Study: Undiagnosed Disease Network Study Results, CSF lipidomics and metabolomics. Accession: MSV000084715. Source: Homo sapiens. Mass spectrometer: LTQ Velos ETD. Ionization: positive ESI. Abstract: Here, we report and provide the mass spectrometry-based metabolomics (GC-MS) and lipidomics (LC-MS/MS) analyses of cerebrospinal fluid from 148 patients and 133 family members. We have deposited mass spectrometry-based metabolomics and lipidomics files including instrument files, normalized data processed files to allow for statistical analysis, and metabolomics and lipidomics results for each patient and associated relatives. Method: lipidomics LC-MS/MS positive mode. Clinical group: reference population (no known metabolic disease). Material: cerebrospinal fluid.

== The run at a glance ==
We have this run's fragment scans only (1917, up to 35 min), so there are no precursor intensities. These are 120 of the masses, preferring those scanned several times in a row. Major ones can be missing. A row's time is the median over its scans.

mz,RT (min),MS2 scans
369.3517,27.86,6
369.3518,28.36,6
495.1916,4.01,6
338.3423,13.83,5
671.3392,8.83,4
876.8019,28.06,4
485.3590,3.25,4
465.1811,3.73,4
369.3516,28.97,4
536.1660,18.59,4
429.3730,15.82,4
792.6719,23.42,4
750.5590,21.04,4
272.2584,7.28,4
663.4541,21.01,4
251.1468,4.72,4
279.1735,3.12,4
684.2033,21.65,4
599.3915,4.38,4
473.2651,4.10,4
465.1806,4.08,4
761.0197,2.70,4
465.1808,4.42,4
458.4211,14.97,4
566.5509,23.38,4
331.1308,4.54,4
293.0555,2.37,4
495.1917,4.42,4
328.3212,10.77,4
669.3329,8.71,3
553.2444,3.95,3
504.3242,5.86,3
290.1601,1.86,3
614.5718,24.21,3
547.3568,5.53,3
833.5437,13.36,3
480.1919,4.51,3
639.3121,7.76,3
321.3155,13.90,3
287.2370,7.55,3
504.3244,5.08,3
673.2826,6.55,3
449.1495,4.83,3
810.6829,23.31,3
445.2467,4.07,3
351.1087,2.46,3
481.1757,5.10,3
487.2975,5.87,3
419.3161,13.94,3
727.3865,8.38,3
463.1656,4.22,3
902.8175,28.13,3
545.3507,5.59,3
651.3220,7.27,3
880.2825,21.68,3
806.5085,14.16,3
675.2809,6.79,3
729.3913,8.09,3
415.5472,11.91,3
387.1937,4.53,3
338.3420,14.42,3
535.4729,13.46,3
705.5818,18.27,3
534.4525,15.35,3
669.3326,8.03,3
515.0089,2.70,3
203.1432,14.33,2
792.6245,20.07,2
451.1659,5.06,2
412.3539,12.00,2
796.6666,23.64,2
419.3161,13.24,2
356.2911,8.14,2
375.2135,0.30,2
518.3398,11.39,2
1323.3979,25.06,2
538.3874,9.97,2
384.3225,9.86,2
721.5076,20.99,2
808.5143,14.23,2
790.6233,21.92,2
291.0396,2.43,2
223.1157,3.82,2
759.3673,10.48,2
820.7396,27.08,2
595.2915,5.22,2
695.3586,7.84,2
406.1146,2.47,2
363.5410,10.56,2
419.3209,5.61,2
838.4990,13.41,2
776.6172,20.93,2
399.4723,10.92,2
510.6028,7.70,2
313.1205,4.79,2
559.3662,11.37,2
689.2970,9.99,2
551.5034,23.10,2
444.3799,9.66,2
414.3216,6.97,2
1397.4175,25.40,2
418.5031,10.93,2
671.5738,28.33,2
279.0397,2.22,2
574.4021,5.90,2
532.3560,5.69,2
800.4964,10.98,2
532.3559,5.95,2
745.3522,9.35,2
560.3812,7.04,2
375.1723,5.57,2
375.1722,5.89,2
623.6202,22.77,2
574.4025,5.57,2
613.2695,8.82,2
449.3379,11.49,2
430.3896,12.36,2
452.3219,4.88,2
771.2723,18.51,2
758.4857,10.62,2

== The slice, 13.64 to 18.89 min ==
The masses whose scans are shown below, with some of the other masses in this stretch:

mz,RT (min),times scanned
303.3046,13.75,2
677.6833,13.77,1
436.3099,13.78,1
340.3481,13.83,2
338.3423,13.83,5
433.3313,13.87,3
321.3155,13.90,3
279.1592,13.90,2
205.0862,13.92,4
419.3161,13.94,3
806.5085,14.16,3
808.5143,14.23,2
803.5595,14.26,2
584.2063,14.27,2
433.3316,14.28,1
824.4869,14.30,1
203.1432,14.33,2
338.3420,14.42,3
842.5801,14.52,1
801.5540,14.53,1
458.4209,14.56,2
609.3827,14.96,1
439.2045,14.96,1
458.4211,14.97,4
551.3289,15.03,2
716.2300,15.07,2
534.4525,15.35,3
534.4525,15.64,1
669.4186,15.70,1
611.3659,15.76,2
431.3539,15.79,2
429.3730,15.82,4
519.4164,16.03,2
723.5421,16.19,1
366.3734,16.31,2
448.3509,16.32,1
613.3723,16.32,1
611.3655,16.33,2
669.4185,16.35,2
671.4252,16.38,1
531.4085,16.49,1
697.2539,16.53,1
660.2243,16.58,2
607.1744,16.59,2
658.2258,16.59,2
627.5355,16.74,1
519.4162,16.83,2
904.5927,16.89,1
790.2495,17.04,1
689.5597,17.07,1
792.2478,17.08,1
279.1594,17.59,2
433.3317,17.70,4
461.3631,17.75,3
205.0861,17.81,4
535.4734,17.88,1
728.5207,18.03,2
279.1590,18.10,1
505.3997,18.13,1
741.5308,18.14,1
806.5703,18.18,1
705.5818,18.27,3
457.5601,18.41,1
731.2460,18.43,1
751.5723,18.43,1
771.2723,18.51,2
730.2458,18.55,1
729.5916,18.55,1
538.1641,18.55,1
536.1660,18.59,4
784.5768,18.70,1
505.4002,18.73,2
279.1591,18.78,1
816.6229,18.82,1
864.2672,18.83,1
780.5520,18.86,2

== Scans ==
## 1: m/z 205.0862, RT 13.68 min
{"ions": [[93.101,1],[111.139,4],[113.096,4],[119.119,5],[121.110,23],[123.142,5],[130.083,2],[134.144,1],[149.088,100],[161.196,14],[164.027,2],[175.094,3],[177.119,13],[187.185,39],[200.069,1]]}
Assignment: Composition C12H13O3+; not identified further. A better scan would help confirm this. Much of the strong signal is not assigned to this ion.

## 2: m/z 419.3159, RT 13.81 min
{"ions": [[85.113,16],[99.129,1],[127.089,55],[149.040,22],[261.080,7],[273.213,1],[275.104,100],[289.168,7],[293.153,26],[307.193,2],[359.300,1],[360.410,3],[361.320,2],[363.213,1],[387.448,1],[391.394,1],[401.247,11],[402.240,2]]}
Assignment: Best ion formula, uncertain: C26H43O4+. A better scan would help confirm this. Much of the strong signal is not assigned to this ion.

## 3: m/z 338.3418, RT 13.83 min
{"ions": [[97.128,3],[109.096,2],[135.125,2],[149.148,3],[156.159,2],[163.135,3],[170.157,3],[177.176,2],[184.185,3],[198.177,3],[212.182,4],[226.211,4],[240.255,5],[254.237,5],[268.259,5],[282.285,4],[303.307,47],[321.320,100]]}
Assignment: Composition C22H44NO+; not identified further. A better scan would help confirm this.

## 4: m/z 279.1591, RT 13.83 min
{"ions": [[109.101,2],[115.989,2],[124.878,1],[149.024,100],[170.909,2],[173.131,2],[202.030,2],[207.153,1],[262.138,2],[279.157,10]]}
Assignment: [M+H]+ of C16H22O4; a weak lead is Dibutyl phthalate, CCCCOC(=O)c1ccccc1C(=O)OCCCC or something close to it. Likely class: Benzene and substituted derivatives.
Fragment ions: 149.024 = C8H5O3+ loss of C8H18O; 279.157 = C16H23O4+ precursor

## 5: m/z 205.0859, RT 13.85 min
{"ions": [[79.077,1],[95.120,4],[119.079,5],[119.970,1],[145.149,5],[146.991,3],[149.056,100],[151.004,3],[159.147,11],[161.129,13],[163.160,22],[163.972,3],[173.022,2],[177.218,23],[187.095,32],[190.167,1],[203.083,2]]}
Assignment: Composition C12H13O3+; not identified further. A better scan would help confirm this. Much of the strong signal is not assigned to this ion.

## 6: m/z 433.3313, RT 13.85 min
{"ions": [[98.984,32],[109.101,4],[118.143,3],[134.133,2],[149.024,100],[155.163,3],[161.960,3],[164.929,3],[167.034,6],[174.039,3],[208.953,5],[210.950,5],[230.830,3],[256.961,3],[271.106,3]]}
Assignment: Best ion formula, uncertain: C27H45O4+.
Fragment ions: 149.024 = C8H5O3+; 167.034 = C8H7O4+
Chance of each structure for C27H44O4 [M+H]+: 2-O-decyl 1-O-nonyl benzene-1,2-dicarboxylate, CCCCCCCCCCOC(=O)c1ccccc1C(=O)OCCCCCCCCC, p=16%; other, p=84%

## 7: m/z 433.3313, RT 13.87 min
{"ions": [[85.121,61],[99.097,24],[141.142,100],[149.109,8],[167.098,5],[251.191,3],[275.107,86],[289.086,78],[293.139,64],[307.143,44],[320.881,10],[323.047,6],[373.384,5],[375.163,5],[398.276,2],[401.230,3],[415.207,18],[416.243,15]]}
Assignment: Best ion formula, uncertain: C27H45O4+. A better scan would help confirm this. Much of the strong signal is not assigned to this ion.

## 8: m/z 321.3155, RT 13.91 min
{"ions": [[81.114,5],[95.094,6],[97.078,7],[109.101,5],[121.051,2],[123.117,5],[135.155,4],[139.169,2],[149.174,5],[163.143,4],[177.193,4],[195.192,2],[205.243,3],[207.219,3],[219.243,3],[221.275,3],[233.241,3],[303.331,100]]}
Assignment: Composition C22H41O+; not identified further. A better scan would help confirm this. Much of the strong signal is not assigned to this ion.

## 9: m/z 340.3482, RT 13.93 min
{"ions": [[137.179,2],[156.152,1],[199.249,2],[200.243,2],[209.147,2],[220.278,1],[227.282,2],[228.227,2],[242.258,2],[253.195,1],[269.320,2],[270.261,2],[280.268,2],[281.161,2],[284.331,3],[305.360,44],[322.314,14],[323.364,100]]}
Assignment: Best ion formula, uncertain: C22H44NO+. The selected precursor is its M+2 isotope peak.

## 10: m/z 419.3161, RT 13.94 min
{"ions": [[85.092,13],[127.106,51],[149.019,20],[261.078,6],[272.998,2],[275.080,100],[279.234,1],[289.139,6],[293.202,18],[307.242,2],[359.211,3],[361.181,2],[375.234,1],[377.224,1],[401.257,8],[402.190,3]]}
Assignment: Best ion formula, uncertain: C26H43O4+. A better scan would help confirm this. Much of the strong signal is not assigned to this ion.

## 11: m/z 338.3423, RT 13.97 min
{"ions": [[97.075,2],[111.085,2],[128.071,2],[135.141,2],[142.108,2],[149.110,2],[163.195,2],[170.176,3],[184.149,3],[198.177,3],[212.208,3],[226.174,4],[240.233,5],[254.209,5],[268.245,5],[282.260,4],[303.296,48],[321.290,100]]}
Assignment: Best ion formula, uncertain: C22H44NO+. A better scan would help confirm this. Much of the strong signal is not assigned to this ion.

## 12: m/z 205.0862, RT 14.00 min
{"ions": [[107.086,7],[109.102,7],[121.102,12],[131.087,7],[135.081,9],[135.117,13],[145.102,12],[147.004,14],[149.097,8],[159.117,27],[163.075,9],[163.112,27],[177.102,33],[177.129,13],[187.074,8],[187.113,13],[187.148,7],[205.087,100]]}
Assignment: Composition C12H13O3+; not identified further. A better scan would help confirm this.

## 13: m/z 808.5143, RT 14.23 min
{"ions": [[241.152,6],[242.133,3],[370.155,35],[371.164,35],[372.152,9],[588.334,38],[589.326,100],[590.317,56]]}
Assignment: Best ion formula, uncertain: C48H69N3NaO6+. The selected precursor is its M+2 isotope peak.

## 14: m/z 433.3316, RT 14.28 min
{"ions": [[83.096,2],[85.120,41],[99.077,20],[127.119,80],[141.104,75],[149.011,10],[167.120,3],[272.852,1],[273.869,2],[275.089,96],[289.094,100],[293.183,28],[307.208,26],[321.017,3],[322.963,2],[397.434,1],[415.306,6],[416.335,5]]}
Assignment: Best ion formula, uncertain: C27H45O4+. A better scan would help confirm this. Much of the strong signal is not assigned to this ion.

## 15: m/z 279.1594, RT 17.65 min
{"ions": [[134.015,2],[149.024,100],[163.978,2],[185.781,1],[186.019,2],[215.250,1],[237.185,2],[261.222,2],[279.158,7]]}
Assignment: Ion C16H23O4+, likely [M+H]+ of C16H22O4; structure open.
Fragment ions: 149.024 = C8H5O3+ loss of C8H18O; 279.158 = C16H23O4+ precursor
Chance of each structure for C16H22O4 [M+H]+: Dibutyl phthalate, CCCCOC(=O)c1ccccc1C(=O)OCCCC, p=35%; Diisobutyl phthalate, CC(C)COC(=O)c1ccccc1C(=O)OCC(C)C, p=7%; Octyl hydrogen phthalate, CCCCCCCCOC(=O)c1ccccc1C(=O)O, p=6%; other, p=52%

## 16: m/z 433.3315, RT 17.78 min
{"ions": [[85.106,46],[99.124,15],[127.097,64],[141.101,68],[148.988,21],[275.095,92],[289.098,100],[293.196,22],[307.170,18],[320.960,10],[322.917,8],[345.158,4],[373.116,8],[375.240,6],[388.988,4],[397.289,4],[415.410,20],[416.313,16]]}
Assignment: Best ion formula, uncertain: C27H45O4+. A better scan would help confirm this. Much of the strong signal is not assigned to this ion.

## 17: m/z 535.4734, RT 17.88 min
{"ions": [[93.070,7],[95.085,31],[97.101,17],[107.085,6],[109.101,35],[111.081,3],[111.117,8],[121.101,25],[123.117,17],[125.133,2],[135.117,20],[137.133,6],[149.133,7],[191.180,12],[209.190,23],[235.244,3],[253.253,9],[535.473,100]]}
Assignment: Best ion formula, uncertain: C34H63O4+.
Fragment ions: 93.070 = C7H9+; 95.085 = C7H11+; 97.101 = C7H13+; 107.085 = C8H11+; 109.101 = C8H13+; 111.081 = C7H11O+; 111.117 = C8H15+; 121.101 = C9H13+; 123.117 = C9H15+; 125.133 = C9H17+; 135.117 = C10H15+; 137.133 = C10H17+; 149.133 = C11H17+; 191.180 = C14H23+; 209.190 = C14H25O+; 253.253 = C17H33O+; 535.473 = C34H63O4+ precursor

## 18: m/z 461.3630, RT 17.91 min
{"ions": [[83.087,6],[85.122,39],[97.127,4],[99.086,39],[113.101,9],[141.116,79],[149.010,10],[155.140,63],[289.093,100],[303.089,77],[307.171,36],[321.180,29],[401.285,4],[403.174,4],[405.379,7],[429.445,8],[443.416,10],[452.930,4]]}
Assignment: Best ion formula, uncertain: C29H49O4+. A better scan would help confirm this. Much of the strong signal is not assigned to this ion.

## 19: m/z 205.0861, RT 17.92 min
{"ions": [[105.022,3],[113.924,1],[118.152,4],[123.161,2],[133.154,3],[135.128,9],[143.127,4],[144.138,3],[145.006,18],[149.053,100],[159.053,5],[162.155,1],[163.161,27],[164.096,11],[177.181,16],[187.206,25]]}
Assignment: Composition C12H13O3+; not identified further. A better scan would help confirm this. Much of the strong signal is not assigned to this ion.

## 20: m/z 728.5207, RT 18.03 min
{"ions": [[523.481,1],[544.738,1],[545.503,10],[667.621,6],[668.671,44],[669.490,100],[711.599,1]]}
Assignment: Composition C38H76NNaO8P+; not identified further. A better scan would help confirm this.

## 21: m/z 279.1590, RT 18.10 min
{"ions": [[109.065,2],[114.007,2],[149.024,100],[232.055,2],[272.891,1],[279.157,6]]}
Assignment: Ion C16H23O4+, likely [M+H]+ of C16H22O4; structure open.
Fragment ions: 149.024 = C8H5O3+ loss of C8H18O; 279.157 = C16H23O4+ precursor

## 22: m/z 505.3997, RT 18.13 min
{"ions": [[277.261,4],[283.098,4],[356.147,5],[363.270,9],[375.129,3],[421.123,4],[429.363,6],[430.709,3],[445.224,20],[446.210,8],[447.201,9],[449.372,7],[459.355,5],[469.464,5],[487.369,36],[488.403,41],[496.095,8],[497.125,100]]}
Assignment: Best ion formula, uncertain: C30H53N2O4+. A better scan would help confirm this.

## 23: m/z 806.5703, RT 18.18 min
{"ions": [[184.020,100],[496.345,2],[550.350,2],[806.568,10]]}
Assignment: Best ion formula, uncertain: C46H81NO8P+. A better scan would help confirm this.

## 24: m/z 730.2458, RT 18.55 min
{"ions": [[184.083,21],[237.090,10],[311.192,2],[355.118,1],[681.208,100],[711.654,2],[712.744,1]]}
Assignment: Candidate ion formulas, none certain: C34H40N3O15+, score 0.10. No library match.

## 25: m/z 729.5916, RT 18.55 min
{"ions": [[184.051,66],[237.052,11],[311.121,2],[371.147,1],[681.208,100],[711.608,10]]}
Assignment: Best ion formula, uncertain: C41H82N2O6P+. A better scan would help confirm this. Much of the strong signal is not assigned to this ion.

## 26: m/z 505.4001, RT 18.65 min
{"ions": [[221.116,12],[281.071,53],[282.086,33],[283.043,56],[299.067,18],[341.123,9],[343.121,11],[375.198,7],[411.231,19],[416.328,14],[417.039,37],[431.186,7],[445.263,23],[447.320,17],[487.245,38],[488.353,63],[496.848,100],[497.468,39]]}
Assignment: Best ion formula, uncertain: C30H53N2O4+. A better scan would help confirm this. Much of the strong signal is not assigned to this ion.

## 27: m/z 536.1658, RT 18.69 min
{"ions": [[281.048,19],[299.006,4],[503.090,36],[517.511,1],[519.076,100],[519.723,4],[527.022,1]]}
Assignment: Reads as siloxane background ion. A better scan would help confirm this.

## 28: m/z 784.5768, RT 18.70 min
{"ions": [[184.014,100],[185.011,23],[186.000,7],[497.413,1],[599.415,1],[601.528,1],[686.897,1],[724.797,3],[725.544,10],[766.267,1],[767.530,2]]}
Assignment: Best ion formula, uncertain: C44H81NO8P+. The selected precursor is its M+2 isotope peak.

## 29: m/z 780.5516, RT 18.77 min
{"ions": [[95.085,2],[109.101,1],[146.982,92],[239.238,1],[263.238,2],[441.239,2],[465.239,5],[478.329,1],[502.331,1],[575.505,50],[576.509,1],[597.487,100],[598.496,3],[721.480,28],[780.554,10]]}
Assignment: Ion C42H80NNaO8P+, likely [M+Na]+ of C42H80NO8P; structure open.
Fragment ions: 146.982 = C2H5NaO4P+; 465.239 = C23H39NaO6P+; 575.505 = C37H67O4+; 721.480 = C39H71NaO8P+ loss of C3H9N; 780.554 = C42H80NNaO8P+ precursor

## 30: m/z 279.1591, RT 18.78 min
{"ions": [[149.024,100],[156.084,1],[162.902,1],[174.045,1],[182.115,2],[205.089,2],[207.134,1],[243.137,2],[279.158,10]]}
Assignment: [M+H]+ of C16H22O4; a weak lead is Dibutyl phthalate, CCCCOC(=O)c1ccccc1C(=O)OCCCC or something close to it.
Fragment ions: 149.024 = C8H5O3+ loss of C8H18O; 279.158 = C16H23O4+ precursor

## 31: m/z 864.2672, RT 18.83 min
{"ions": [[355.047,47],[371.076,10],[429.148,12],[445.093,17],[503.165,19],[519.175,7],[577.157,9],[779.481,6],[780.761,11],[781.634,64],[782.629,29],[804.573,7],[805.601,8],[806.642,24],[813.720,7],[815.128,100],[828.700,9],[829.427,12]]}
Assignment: Reads as siloxane background ion. A better scan would help confirm this.

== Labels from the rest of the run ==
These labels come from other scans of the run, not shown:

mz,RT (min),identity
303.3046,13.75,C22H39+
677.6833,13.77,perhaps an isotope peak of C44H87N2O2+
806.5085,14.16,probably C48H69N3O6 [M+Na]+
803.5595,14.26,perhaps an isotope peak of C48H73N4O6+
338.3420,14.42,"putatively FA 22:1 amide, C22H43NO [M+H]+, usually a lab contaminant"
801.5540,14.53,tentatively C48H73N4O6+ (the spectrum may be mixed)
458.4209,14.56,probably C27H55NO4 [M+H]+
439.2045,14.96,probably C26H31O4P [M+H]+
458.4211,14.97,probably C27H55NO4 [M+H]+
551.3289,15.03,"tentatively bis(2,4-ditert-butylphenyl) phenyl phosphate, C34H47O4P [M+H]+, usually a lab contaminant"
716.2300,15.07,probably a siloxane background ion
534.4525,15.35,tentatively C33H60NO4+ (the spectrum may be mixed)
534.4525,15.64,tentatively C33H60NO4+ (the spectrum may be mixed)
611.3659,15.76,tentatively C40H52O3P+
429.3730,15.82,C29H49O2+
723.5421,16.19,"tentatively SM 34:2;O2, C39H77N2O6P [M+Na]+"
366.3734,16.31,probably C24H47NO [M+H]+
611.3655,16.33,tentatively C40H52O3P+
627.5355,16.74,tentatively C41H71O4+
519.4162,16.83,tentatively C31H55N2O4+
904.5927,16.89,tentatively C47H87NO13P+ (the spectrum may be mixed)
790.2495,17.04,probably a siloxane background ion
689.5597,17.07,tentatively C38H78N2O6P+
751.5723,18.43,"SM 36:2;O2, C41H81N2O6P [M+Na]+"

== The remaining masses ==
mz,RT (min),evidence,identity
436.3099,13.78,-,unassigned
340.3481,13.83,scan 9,perhaps an isotope peak of C22H44NO+
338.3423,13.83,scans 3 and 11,probably C22H44NO+
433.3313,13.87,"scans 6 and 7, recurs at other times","tentatively C27H45O4+ (perhaps background, or a peak's tail)"
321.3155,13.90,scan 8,probably C22H41O+ (the spectrum may be mixed)
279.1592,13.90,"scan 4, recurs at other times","tentatively Dibutyl phthalate or an isomer, C16H22O4 [M+H]+, usually a lab contaminant (perhaps background, or a peak's tail)"
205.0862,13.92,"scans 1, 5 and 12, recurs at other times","probably C12H13O3+ (the spectrum may be mixed) (perhaps background, or a peak's tail)"
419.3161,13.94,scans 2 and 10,tentatively C26H43O4+ (the spectrum may be mixed)
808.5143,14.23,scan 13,perhaps an isotope peak of C48H69N3NaO6+
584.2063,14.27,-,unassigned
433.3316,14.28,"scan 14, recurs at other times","tentatively C27H45O4+ (the spectrum may be mixed) (perhaps background, or a peak's tail)"
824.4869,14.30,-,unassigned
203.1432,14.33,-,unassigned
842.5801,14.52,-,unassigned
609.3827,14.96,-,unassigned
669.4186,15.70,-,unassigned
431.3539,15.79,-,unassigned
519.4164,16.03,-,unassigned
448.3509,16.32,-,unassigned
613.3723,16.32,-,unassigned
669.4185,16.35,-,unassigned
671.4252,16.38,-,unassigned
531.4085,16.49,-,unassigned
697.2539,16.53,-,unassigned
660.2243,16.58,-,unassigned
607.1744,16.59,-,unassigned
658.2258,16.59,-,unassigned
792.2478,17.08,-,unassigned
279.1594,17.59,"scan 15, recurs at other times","probably C16H22O4 [M+H]+ (perhaps background, or a peak's tail)"
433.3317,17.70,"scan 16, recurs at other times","tentatively C27H45O4+ (the spectrum may be mixed) (perhaps background, or a peak's tail)"
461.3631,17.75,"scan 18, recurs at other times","tentatively C29H49O4+ (the spectrum may be mixed) (perhaps background, or a peak's tail)"
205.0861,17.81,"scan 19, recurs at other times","probably C12H13O3+ (the spectrum may be mixed) (perhaps background, or a peak's tail)"
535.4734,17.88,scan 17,tentatively C34H63O4+
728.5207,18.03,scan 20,probably C38H76NNaO8P+
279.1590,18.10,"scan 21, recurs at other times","probably C16H22O4 [M+H]+ (perhaps background, or a peak's tail)"
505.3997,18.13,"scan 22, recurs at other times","tentatively C30H53N2O4+ (perhaps background, or a peak's tail)"
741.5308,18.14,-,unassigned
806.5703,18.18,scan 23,tentatively C46H81NO8P+
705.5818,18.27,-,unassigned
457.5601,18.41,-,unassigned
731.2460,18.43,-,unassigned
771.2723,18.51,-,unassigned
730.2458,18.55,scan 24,unassigned
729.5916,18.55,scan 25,tentatively C41H82N2O6P+ (the spectrum may be mixed)
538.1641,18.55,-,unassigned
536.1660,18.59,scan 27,probably a siloxane background ion
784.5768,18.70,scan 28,perhaps an isotope peak of C44H81NO8P+
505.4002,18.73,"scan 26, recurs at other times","tentatively C30H53N2O4+ (the spectrum may be mixed) (perhaps background, or a peak's tail)"
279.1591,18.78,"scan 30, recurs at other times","tentatively Dibutyl phthalate or an isomer, C16H22O4 [M+H]+, usually a lab contaminant (perhaps background, or a peak's tail)"
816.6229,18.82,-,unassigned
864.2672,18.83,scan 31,probably a siloxane background ion
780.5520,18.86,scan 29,probably C42H80NO8P [M+Na]+